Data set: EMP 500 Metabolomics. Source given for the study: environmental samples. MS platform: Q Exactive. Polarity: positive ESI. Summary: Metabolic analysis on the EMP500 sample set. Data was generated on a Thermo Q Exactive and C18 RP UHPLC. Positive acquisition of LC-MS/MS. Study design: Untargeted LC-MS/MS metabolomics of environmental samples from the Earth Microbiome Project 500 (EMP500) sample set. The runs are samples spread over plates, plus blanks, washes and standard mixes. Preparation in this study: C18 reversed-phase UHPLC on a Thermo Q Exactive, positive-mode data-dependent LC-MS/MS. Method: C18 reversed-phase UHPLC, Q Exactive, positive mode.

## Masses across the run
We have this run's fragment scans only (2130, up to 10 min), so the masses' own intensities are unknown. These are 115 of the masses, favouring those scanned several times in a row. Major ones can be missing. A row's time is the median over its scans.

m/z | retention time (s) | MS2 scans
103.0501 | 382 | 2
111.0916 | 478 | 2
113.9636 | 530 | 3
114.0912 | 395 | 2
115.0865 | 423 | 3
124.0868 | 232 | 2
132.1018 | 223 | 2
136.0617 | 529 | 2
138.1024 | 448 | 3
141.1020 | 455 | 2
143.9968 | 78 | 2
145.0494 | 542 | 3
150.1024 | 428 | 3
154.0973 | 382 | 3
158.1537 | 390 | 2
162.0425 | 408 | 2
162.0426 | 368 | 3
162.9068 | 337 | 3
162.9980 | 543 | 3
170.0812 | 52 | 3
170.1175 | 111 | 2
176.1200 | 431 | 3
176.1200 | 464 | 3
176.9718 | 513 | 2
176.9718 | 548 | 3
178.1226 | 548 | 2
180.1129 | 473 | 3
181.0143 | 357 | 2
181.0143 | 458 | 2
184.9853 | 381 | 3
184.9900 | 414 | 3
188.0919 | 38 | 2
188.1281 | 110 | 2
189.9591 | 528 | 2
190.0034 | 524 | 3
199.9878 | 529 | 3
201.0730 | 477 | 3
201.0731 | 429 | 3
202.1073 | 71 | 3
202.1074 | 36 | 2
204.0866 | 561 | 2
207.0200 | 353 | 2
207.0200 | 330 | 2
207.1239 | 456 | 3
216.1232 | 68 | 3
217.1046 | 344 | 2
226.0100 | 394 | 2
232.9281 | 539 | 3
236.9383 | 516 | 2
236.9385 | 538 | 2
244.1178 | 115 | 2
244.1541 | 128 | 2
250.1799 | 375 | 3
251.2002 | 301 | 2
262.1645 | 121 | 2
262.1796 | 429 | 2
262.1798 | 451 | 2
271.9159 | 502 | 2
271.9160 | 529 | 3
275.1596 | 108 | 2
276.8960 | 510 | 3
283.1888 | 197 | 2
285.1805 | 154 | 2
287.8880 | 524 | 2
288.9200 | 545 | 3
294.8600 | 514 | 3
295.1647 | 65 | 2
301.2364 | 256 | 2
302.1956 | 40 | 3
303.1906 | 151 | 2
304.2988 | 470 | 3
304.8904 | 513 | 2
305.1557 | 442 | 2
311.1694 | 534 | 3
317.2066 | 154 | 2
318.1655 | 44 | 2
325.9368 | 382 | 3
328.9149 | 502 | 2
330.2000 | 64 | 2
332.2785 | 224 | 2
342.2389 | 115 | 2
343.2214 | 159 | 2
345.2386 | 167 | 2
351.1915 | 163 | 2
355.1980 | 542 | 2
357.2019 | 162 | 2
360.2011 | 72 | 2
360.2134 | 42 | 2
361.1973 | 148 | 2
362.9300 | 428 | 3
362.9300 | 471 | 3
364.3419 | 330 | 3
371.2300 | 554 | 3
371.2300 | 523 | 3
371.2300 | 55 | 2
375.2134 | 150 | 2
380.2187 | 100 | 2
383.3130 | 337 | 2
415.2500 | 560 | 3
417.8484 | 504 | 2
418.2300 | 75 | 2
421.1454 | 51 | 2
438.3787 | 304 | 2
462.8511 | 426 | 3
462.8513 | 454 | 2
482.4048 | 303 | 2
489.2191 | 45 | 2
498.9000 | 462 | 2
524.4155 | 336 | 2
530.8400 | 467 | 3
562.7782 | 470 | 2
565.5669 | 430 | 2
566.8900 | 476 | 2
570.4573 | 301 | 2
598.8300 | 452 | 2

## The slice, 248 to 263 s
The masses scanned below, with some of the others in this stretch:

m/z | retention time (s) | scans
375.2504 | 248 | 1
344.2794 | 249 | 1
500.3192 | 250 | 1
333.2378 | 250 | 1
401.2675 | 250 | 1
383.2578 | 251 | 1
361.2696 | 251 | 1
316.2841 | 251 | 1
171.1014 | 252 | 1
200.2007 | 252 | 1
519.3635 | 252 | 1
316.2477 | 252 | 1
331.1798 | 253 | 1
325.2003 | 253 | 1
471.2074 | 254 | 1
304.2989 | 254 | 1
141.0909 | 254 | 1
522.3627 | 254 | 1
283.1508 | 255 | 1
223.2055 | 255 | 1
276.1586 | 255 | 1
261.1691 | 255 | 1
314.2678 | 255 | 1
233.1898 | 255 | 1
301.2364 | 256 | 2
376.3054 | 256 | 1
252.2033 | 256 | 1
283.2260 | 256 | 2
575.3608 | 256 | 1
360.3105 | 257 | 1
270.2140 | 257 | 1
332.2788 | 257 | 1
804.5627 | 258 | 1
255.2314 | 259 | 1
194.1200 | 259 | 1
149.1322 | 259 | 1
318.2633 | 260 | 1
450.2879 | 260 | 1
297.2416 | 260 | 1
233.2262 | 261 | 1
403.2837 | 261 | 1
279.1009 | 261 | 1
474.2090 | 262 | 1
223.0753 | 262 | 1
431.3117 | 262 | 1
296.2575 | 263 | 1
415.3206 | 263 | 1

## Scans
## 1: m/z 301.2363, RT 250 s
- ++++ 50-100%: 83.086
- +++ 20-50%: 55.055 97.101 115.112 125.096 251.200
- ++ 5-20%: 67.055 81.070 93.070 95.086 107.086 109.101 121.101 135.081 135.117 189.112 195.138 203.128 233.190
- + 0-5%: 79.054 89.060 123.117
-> Likely formula C17H32O4 ([M+H]+, ion C17H33O4+).
Assigned peaks: m/z 251.200 C16H27O2+; m/z 233.190 C16H25O+; m/z 203.128 C10H19O4+ (loss of C7H14); m/z 189.112 C9H17O4+ (loss of C8H16); m/z 135.117 C10H15+; m/z 135.081 C9H11O+; m/z 125.096 C8H13O+ (loss of C9H20O3); m/z 123.117 C9H15+ (loss of C8H18O4); m/z 121.101 C9H13+; m/z 115.112 C7H15O+ (loss of C10H18O3); m/z 109.101 C8H13+ (loss of C9H20O4); m/z 107.086 C8H11+; m/z 97.101 C7H13+; m/z 95.086 C7H11+; m/z 93.070 C7H9+; m/z 83.086 C6H11+; m/z 81.070 C6H9+; m/z 79.054 C6H7+; m/z 67.055 C5H7+; m/z 55.055 C4H7+

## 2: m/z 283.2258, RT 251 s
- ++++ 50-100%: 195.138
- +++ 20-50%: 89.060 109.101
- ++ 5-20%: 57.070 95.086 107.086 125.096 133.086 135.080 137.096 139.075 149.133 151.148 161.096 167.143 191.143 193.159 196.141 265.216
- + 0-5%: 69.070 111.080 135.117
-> Ion formula C17H31O3+; adduct and structure open.
Assigned peaks: m/z 265.216 C17H29O2+ (loss of H2O); m/z 195.138 C12H19O2+ (loss of C5H12O); m/z 193.159 C13H21O+ (loss of C4H10O2); m/z 167.143 C11H19O+ (loss of C6H12O2); m/z 151.148 C11H19+ (loss of C6H12O3); m/z 149.133 C11H17+ (loss of C6H14O3); m/z 139.075 C8H11O2+ (loss of C9H20O); m/z 137.096 C9H13O+ (loss of C8H18O2); m/z 135.117 C10H15+ (loss of C7H16O3); m/z 135.080 C9H11O+; m/z 125.096 C8H13O+ (loss of C9H18O2); m/z 111.080 C7H11O+ (loss of C10H20O2); m/z 109.101 C8H13+ (loss of C9H18O3); m/z 107.086 C8H11+ (loss of C9H20O3); m/z 95.086 C7H11+ (loss of C10H20O3); m/z 69.070 C5H9+; m/z 57.070 C4H9+

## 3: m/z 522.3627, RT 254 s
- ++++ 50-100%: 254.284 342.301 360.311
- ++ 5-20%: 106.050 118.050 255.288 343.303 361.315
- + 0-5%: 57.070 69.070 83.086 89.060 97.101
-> Likely formula C26H51NO9 ([M+H]+, ion C26H52NO9+).
Assigned peaks: m/z 360.311 C20H42NO4+ (loss of C6H10O5); m/z 342.301 C20H40NO3+ (loss of C6H12O6); m/z 254.284 C17H36N+; m/z 118.050 C4H8NO3+; m/z 106.050 C3H8NO3+; m/z 69.070 C5H9+; m/z 57.070 C4H9+

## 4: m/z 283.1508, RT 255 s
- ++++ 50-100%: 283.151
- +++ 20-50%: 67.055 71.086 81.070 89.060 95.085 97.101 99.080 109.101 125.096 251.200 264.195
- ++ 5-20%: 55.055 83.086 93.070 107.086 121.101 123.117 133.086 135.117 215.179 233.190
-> Likely formula C13H24O5 ([M+Na]+, ion C13H24NaO5+). Another ion of the same compound would help confirm this.
Assigned peaks: m/z 283.151 C13H24NaO5+ (precursor); m/z 135.117 C10H15+; m/z 133.086 C6H13O3+ (loss of C7H11NaO2); m/z 125.096 C8H13O+ (loss of C5H11NaO4); m/z 123.117 C9H15+ (loss of C4H9NaO5); m/z 121.101 C9H13+; m/z 109.101 C8H13+ (loss of C5H11NaO5); m/z 107.086 C8H11+; m/z 99.080 C6H11O+ (loss of C7H13NaO4); m/z 97.101 C7H13+ (loss of C6H11NaO5); m/z 95.085 C7H11+ (loss of C6H13NaO5); m/z 93.070 C7H9+; m/z 89.060 C4H9O2+ (loss of C9H15NaO3); m/z 83.086 C6H11+; m/z 81.070 C6H9+; m/z 71.086 C5H11+; m/z 67.055 C5H7+; m/z 55.055 C4H7+

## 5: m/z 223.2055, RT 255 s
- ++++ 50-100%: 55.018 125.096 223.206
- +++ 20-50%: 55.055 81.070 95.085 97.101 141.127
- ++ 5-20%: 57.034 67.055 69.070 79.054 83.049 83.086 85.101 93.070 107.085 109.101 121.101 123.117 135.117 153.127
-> Ion formula C15H27O+; adduct and structure open.
Assigned peaks: m/z 223.206 C15H27O+ (precursor); m/z 153.127 C10H17O+ (loss of C5H10); m/z 141.127 C9H17O+ (loss of C6H10); m/z 135.117 C10H15+ (loss of C5H12O); m/z 125.096 C8H13O+ (loss of C7H14); m/z 123.117 C9H15+ (loss of C6H12O); m/z 121.101 C9H13+ (loss of C6H14O); m/z 109.101 C8H13+ (loss of C7H14O); m/z 107.085 C8H11+ (loss of C7H16O); m/z 97.101 C7H13+ (loss of C8H14O); m/z 95.085 C7H11+ (loss of C8H16O); m/z 93.070 C7H9+ (loss of C8H18O); m/z 85.101 C6H13+ (loss of C9H14O); m/z 83.086 C6H11+ (loss of C9H16O); m/z 83.049 C5H7O+ (loss of C10H20); m/z 81.070 C6H9+ (loss of C9H18O); m/z 79.054 C6H7+ (loss of C9H20O); m/z 69.070 C5H9+ (loss of C10H18O); m/z 67.055 C5H7+ (loss of C10H20O); m/z 57.034 C3H5O+ (loss of C12H22); m/z 55.055 C4H7+ (loss of C11H20O); m/z 55.018 C3H3O+ (loss of C12H24)

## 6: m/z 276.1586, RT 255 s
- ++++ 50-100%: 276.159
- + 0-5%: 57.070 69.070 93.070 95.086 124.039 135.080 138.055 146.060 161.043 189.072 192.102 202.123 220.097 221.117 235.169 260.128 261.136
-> Ion formula probably C16H22NO3+.
Assigned peaks: m/z 276.159 C16H22NO3+ (precursor); m/z 261.136 C15H19NO3+•; m/z 260.128 C15H18NO3+ (loss of CH4); m/z 221.117 C13H17O3+ (loss of C3H5N); m/z 220.097 C12H14NO3+ (loss of C4H8); m/z 202.123 C13H16NO+ (loss of C3H6O2); m/z 192.102 C11H14NO2+ (loss of C5H8O); m/z 146.060 C9H8NO+ (loss of C7H14O2); m/z 138.055 C7H8NO2+ (loss of C9H14O); m/z 135.080 C9H11O+ (loss of C7H11NO2); m/z 124.039 C6H6NO2+ (loss of C10H16O); m/z 95.086 C7H11+ (loss of C9H11NO3); m/z 93.070 C7H9+ (loss of C9H13NO3); m/z 69.070 C5H9+; m/z 57.070 C4H9+

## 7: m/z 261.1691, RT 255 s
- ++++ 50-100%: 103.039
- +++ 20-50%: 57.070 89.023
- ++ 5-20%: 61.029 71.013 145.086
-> Appears at about the same time as scan 4, and the two masses fit one molecule, C13H24O5, as [M+Na]+ there and [M+H]+ here. That would make the ion C13H25O5+.
Assigned peaks: m/z 145.086 C7H13O3+ (loss of C6H12O2); m/z 103.039 C4H7O3+ (loss of C9H18O2); m/z 89.023 C3H5O3+ (loss of C10H20O2); m/z 71.013 C3H3O2+ (loss of C10H22O3); m/z 61.029 C2H5O2+; m/z 57.070 C4H9+

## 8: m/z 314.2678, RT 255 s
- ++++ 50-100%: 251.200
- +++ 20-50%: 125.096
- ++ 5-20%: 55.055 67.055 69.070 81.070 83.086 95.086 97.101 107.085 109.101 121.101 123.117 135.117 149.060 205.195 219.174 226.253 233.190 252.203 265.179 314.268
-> Tentatively the lipid FA 18:2;O (C18H32O3, [M+NH4]+).
Assigned peaks: m/z 314.268 C18H36NO3+ (precursor); m/z 251.200 C16H27O2+; m/z 233.190 C16H25O+; m/z 226.253 C15H32N+ (loss of C3H4O3); m/z 219.174 C15H23O+; m/z 205.195 C15H25+; m/z 135.117 C10H15+; m/z 125.096 C8H13O+ (loss of C10H23NO2); m/z 123.117 C9H15+ (loss of C9H21NO3); m/z 121.101 C9H13+; m/z 109.101 C8H13+; m/z 107.085 C8H11+; m/z 97.101 C7H13+; m/z 95.086 C7H11+; m/z 83.086 C6H11+; m/z 81.070 C6H9+; m/z 69.070 C5H9+; m/z 67.055 C5H7+; m/z 55.055 C4H7+

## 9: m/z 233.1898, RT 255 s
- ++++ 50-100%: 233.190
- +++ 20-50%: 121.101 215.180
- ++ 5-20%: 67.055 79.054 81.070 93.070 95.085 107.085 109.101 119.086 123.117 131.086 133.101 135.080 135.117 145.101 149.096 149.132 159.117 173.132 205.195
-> Ion formula C16H25O+; adduct and structure open.
Assigned peaks: m/z 233.190 C16H25O+ (precursor); m/z 215.180 C16H23+ (loss of H2O); m/z 205.195 C15H25+ (loss of CO); m/z 173.132 C13H17+ (loss of C3H8O); m/z 159.117 C12H15+ (loss of C4H10O); m/z 149.132 C11H17+ (loss of C5H8O); m/z 149.096 C10H13O+ (loss of C6H12); m/z 145.101 C11H13+ (loss of C5H12O); m/z 135.117 C10H15+ (loss of C6H10O); m/z 135.080 C9H11O+ (loss of C7H14); m/z 133.101 C10H13+ (loss of C6H12O); m/z 131.086 C10H11+ (loss of C6H14O); m/z 123.117 C9H15+ (loss of C7H10O); m/z 121.101 C9H13+ (loss of C7H12O); m/z 119.086 C9H11+ (loss of C7H14O); m/z 109.101 C8H13+ (loss of C8H12O); m/z 107.085 C8H11+ (loss of C8H14O); m/z 95.085 C7H11+ (loss of C9H14O); m/z 93.070 C7H9+ (loss of C9H16O); m/z 81.070 C6H9+ (loss of C10H16O); m/z 79.054 C6H7+ (loss of C10H18O); m/z 67.055 C5H7+ (loss of C11H18O)

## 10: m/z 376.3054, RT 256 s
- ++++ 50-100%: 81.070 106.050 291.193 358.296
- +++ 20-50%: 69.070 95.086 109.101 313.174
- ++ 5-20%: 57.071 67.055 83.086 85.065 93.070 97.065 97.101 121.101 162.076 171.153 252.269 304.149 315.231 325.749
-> Ion formula C20H42NO5+; adduct and structure open.
Assigned peaks: m/z 358.296 C20H40NO4+ (loss of H2O); m/z 252.269 C17H34N+ (loss of C3H8O5); m/z 162.076 C6H12NO4+; m/z 121.101 C9H13+; m/z 109.101 C8H13+; m/z 106.050 C3H8NO3+; m/z 97.101 C7H13+; m/z 97.065 C6H9O+; m/z 95.086 C7H11+; m/z 93.070 C7H9+; m/z 85.065 C5H9O+; m/z 83.086 C6H11+; m/z 81.070 C6H9+; m/z 69.070 C5H9+; m/z 67.055 C5H7+; m/z 57.071 C4H9+

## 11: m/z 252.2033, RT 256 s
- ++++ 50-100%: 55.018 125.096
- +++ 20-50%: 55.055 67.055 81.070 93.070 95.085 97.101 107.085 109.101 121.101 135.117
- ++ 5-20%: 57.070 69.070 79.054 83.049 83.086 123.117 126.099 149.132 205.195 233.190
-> Ion formula probably C16H27O2+. What was isolated is the M+1 isotope of that ion.

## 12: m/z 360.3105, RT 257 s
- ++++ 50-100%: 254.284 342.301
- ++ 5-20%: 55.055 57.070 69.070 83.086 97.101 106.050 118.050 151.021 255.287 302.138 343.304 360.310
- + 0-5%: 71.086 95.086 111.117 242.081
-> Ion formula C20H42NO4+; adduct and structure open.
Assigned peaks: m/z 360.310 C20H42NO4+ (precursor); m/z 342.301 C20H40NO3+ (loss of H2O); m/z 254.284 C17H36N+ (loss of C3H6O4); m/z 118.050 C4H8NO3+; m/z 106.050 C3H8NO3+; m/z 97.101 C7H13+; m/z 83.086 C6H11+; m/z 69.070 C5H9+; m/z 57.070 C4H9+; m/z 55.055 C4H7+

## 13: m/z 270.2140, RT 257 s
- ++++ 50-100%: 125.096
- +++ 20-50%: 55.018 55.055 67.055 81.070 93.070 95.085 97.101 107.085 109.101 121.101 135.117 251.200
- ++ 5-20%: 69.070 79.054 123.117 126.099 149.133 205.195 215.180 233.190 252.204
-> Ion formula probably C16H29O3+. What was isolated is the M+1 isotope of that ion.

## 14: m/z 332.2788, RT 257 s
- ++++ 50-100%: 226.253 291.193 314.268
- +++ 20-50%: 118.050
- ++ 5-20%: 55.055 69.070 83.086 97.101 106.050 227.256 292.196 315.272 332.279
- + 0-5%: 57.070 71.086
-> Ion formula probably C18H38NO4+.
Assigned peaks: m/z 332.279 C18H38NO4+ (precursor); m/z 314.268 C18H36NO3+ (loss of H2O); m/z 226.253 C15H32N+ (loss of C3H6O4); m/z 118.050 C4H8NO3+; m/z 106.050 C3H8NO3+; m/z 97.101 C7H13+; m/z 83.086 C6H11+; m/z 69.070 C5H9+; m/z 57.070 C4H9+; m/z 55.055 C4H7+

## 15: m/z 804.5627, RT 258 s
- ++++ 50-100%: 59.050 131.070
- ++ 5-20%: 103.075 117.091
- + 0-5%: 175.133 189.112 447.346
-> Ion formula probably C39H82NO15+.
Assigned peaks: m/z 189.112 C9H17O4+; m/z 175.133 C9H19O3+; m/z 131.070 C6H11O3+; m/z 117.091 C6H13O2+; m/z 103.075 C5H11O2+; m/z 59.050 C3H7O+
Candidates for C39H78O15 [M+NH4]+, with the chance of each: CC(O)COC(C)COC(C)COC(C)COC(C)COC(C)COC(C)COC(C)COC(C)COC(C)COC(C)COC(C)COC(C)C(=O)O (in silico) 0.11; CC(O)COC(C)COC(C)COC(C)COC(C)COC(C)COC(C)COC(C)COC(C)COC(C)COC(C)COC(C)COCCC(=O)O 0.06; none of these 0.83

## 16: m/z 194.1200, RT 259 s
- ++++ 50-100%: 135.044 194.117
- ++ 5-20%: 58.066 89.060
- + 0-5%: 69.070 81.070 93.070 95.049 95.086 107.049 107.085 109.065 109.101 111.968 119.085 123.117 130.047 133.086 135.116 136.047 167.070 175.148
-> Likely formula C11H15NO2 ([M+H]+, ion C11H16NO2+).
Assigned peaks: m/z 194.117 C11H16NO2+ (precursor); m/z 135.116 C10H15+ (loss of CHNO2); m/z 135.044 C8H7O2+ (loss of C3H9N); m/z 109.101 C8H13+ (loss of C3H3NO2); m/z 109.065 C7H9O+ (loss of C4H7NO); m/z 107.049 C7H7O+ (loss of C4H9NO); m/z 95.086 C7H11+ (loss of C4H5NO2); m/z 95.049 C6H7O+ (loss of C5H9NO); m/z 93.070 C7H9+ (loss of C4H7NO2); m/z 58.066 C3H8N+ (loss of C8H8O2)
Candidates for C11H15NO2 [M+H]+, with the chance of each: Butyl 4-aminobenzoate, CCCCOC(=O)c1ccc(N)cc1 0.20; pentyl pyridine-4-carboxylate, CCCCCOC(=O)c1ccncc1 0.04; none of these 0.76

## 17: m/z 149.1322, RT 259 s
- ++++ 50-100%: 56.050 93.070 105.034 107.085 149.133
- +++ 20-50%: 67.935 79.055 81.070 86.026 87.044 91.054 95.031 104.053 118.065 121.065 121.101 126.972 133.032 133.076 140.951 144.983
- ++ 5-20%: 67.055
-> Ion formula C11H17+; adduct and structure open. This scan alone may not settle the call.

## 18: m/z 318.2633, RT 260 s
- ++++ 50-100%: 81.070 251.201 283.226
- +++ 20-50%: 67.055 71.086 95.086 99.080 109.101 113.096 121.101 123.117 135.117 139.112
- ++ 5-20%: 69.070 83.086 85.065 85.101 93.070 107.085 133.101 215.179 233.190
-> Appears at about the same time as scan 1, and the two masses fit one molecule, C17H32O4, as [M+H]+ there and [M+NH4]+ here. That would make the ion C17H36NO4+.
Assigned peaks: m/z 283.226 C17H31O3+ (loss of H2O + NH3); m/z 251.201 C16H27O2+; m/z 233.190 C16H25O+; m/z 215.179 C16H23+; m/z 139.112 C9H15O+; m/z 135.117 C10H15+; m/z 133.101 C10H13+; m/z 123.117 C9H15+; m/z 121.101 C9H13+; m/z 113.096 C7H13O+; m/z 109.101 C8H13+; m/z 107.085 C8H11+; m/z 99.080 C6H11O+; m/z 95.086 C7H11+; m/z 93.070 C7H9+; m/z 85.101 C6H13+; m/z 85.065 C5H9O+; m/z 83.086 C6H11+; m/z 81.070 C6H9+; m/z 71.086 C5H11+; m/z 69.070 C5H9+; m/z 67.055 C5H7+

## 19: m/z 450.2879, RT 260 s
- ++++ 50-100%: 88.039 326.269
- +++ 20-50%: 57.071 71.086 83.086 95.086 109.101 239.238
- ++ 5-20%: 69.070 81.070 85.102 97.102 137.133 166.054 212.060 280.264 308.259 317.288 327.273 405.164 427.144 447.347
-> Likely formula C22H43NO6S ([M+H]+, ion C22H44NO6S+).
Assigned peaks: m/z 326.269 C19H36NO3+ (loss of C3H8O3S); m/z 317.288 C19H41OS+ (loss of C3H3NO5); m/z 308.259 C19H34NO2+; m/z 280.264 C18H34NO+ (loss of C4H10O5S); m/z 239.238 C16H31O+; m/z 166.054 C5H12NO3S+; m/z 137.133 C10H17+; m/z 109.101 C8H13+; m/z 97.102 C7H13+; m/z 95.086 C7H11+; m/z 88.039 C3H6NO2+; m/z 85.102 C6H13+; m/z 83.086 C6H11+; m/z 81.070 C6H9+; m/z 71.086 C5H11+; m/z 69.070 C5H9+; m/z 57.071 C4H9+

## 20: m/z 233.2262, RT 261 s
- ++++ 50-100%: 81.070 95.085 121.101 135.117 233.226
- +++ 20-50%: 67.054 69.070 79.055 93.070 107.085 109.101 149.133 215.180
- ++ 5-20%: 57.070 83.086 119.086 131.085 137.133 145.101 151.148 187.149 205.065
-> Ion formula C17H29+; adduct and structure open.
Assigned peaks: m/z 233.226 C17H29+ (precursor); m/z 151.148 C11H19+ (loss of C6H10); m/z 149.133 C11H17+ (loss of C6H12); m/z 137.133 C10H17+ (loss of C7H12); m/z 135.117 C10H15+ (loss of C7H14); m/z 121.101 C9H13+ (loss of C8H16); m/z 119.086 C9H11+ (loss of C8H18); m/z 109.101 C8H13+ (loss of C9H16); m/z 107.085 C8H11+ (loss of C9H18); m/z 95.085 C7H11+ (loss of C10H18); m/z 93.070 C7H9+ (loss of C10H20); m/z 83.086 C6H11+ (loss of C11H18); m/z 81.070 C6H9+ (loss of C11H20); m/z 79.055 C6H7+ (loss of C11H22); m/z 69.070 C5H9+ (loss of C12H20); m/z 67.054 C5H7+ (loss of C12H22); m/z 57.070 C4H9+ (loss of C13H20)
Candidates for C17H30O [M+H-H2O]+, with the chance of each: heptadeca-7,9,12-trien-6-ol, CCCCC=CCC=CC=CC(O)CCCCC 0.11; C=CCCCCCC(O)C=CC=CCCCCC (in silico) 0.04; none of these 0.85

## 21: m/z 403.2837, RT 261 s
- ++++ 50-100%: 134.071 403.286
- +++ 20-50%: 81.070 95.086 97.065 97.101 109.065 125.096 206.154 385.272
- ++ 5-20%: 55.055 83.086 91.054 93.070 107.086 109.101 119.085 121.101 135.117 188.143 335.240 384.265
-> Likely formula C25H38O4 ([M+H]+, ion C25H39O4+). Class: Steroids and steroid derivatives. This scan alone may not settle the call.
Assigned peaks: m/z 403.286 C25H39O4+ (precursor); m/z 385.272 C25H37O3+ (loss of H2O); m/z 384.265 C25H36O3+•; m/z 135.117 C10H15+; m/z 125.096 C8H13O+; m/z 121.101 C9H13+; m/z 119.085 C9H11+; m/z 109.101 C8H13+; m/z 109.065 C7H9O+; m/z 107.086 C8H11+; m/z 97.101 C7H13+; m/z 97.065 C6H9O+; m/z 95.086 C7H11+; m/z 93.070 C7H9+; m/z 91.054 C7H7+; m/z 83.086 C6H11+; m/z 81.070 C6H9+; m/z 55.055 C4H7+
Candidates for C25H38O4 [M+H]+, with the chance of each: COC(=O)CCC(C)C1CCC2C3CCC4CC(=O)CCC4(C)C3CC(=O)C12C 0.22; COC(=O)CCC(C)C1CCC2C3CCC4CC5CCC4(C)C3(O5)C(=O)CC12C 0.04; COC(=O)CCC(C)C1CCC2C3C(=O)CC4CCCCC4(C)C3C(=O)CC12C 0.03; none of these 0.71

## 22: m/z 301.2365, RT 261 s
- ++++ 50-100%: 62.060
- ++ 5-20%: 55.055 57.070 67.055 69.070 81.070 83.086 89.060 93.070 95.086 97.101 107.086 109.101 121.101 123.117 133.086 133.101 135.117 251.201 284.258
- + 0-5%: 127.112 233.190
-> Ion formula probably C17H33O4+. Much of the strong signal is not assigned to this ion.

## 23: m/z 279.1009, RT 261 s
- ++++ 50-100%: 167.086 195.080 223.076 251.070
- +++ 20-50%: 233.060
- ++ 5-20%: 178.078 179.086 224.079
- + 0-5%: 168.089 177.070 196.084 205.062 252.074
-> Likely formula C18H14O3 ([M+H]+, ion C18H15O3+).
Assigned peaks: m/z 251.070 C16H11O3+ (loss of C2H4); m/z 233.060 C16H9O2+ (loss of C2H6O); m/z 223.076 C15H11O2+ (loss of C3H4O); m/z 195.080 C14H11O+ (loss of C4H4O2); m/z 179.086 C14H11+ (loss of C4H4O3); m/z 177.070 C14H9+ (loss of C4H6O3); m/z 167.086 C13H11+ (loss of C5H4O3)
Candidates for C18H14O3 [M+H]+, with the chance of each: 2-ethoxy-3-phenylnaphthalene-1,4-dione, CCOC1=C(c2ccccc2)C(=O)c2ccccc2C1=O 0.34; 2-ethoxy-6-phenylnaphthalene-1,4-dione, CCOC1=CC(=O)c2cc(-c3ccccc3)ccc2C1=O 0.12; 2-(4-ethoxyphenyl)naphthalene-1,4-dione, CCOc1ccc(C2=CC(=O)c3ccccc3C2=O)cc1 0.05; 2-ethoxy-5-phenylnaphthalene-1,4-dione, CCOC1=CC(=O)c2c(cccc2-c2ccccc2)C1=O 0.03; none of these 0.46

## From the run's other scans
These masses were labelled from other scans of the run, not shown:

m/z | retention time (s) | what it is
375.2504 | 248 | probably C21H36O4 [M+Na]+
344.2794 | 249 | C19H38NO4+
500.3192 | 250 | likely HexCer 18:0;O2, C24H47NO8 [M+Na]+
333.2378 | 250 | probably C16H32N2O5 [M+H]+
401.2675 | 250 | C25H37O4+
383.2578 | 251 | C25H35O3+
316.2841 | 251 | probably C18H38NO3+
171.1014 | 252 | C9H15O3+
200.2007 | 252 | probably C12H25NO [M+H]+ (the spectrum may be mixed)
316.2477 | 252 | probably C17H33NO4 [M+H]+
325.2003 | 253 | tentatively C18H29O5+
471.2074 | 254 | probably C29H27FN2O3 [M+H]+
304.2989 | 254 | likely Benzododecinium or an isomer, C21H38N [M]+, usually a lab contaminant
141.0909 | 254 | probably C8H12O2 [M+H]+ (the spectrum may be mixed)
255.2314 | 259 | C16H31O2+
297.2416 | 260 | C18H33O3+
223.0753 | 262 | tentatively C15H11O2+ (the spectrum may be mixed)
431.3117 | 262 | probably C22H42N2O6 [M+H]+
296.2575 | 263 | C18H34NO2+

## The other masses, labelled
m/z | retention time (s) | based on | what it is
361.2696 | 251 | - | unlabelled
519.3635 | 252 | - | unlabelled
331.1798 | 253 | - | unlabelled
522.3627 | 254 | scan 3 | probably C26H51NO9 [M+H]+
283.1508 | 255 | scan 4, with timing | probably [M+Na]+ of the molecule that gives 261.1691 (C13H24O5)
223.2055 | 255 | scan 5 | C15H27O+
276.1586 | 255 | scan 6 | tentatively C16H22NO3+
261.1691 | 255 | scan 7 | probably C13H24O5 [M+H]+
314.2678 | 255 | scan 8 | tentatively FA 18:2;O, C18H32O3 [M+NH4]+
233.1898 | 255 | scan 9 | C16H25O+
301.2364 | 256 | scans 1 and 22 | probably C17H32O4 [M+H]+
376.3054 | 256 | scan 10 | C20H42NO5+
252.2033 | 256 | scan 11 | perhaps an isotope peak of C16H27O2+
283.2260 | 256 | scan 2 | C17H31O3+
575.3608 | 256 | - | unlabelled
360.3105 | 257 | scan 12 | C20H42NO4+
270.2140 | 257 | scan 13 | perhaps an isotope peak of C16H29O3+
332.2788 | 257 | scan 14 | tentatively C18H38NO4+
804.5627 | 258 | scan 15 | tentatively C39H82NO15+
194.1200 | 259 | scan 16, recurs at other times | probably C11H15NO2 [M+H]+ (perhaps background, or a peak's tail)
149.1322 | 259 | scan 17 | probably C11H17+
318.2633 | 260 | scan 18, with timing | probably [M+NH4]+ of the molecule that gives 301.2364 (C17H32O4)
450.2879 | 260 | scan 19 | probably C22H43NO6S [M+H]+
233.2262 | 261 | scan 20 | C17H29+
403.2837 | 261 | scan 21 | probably C25H38O4 [M+H]+
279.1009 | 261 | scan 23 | probably C18H14O3 [M+H]+
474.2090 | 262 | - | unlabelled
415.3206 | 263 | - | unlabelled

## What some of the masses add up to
- At 255 s, 2 masses probably come from one molecule, C13H24O5: 261.1691 [M+H]+ and 283.1508 [M+Na]+.
- At 256 s, 2 masses probably come from one molecule, C17H32O4: 301.2364 [M+H]+ and 318.2633 [M+NH4]+.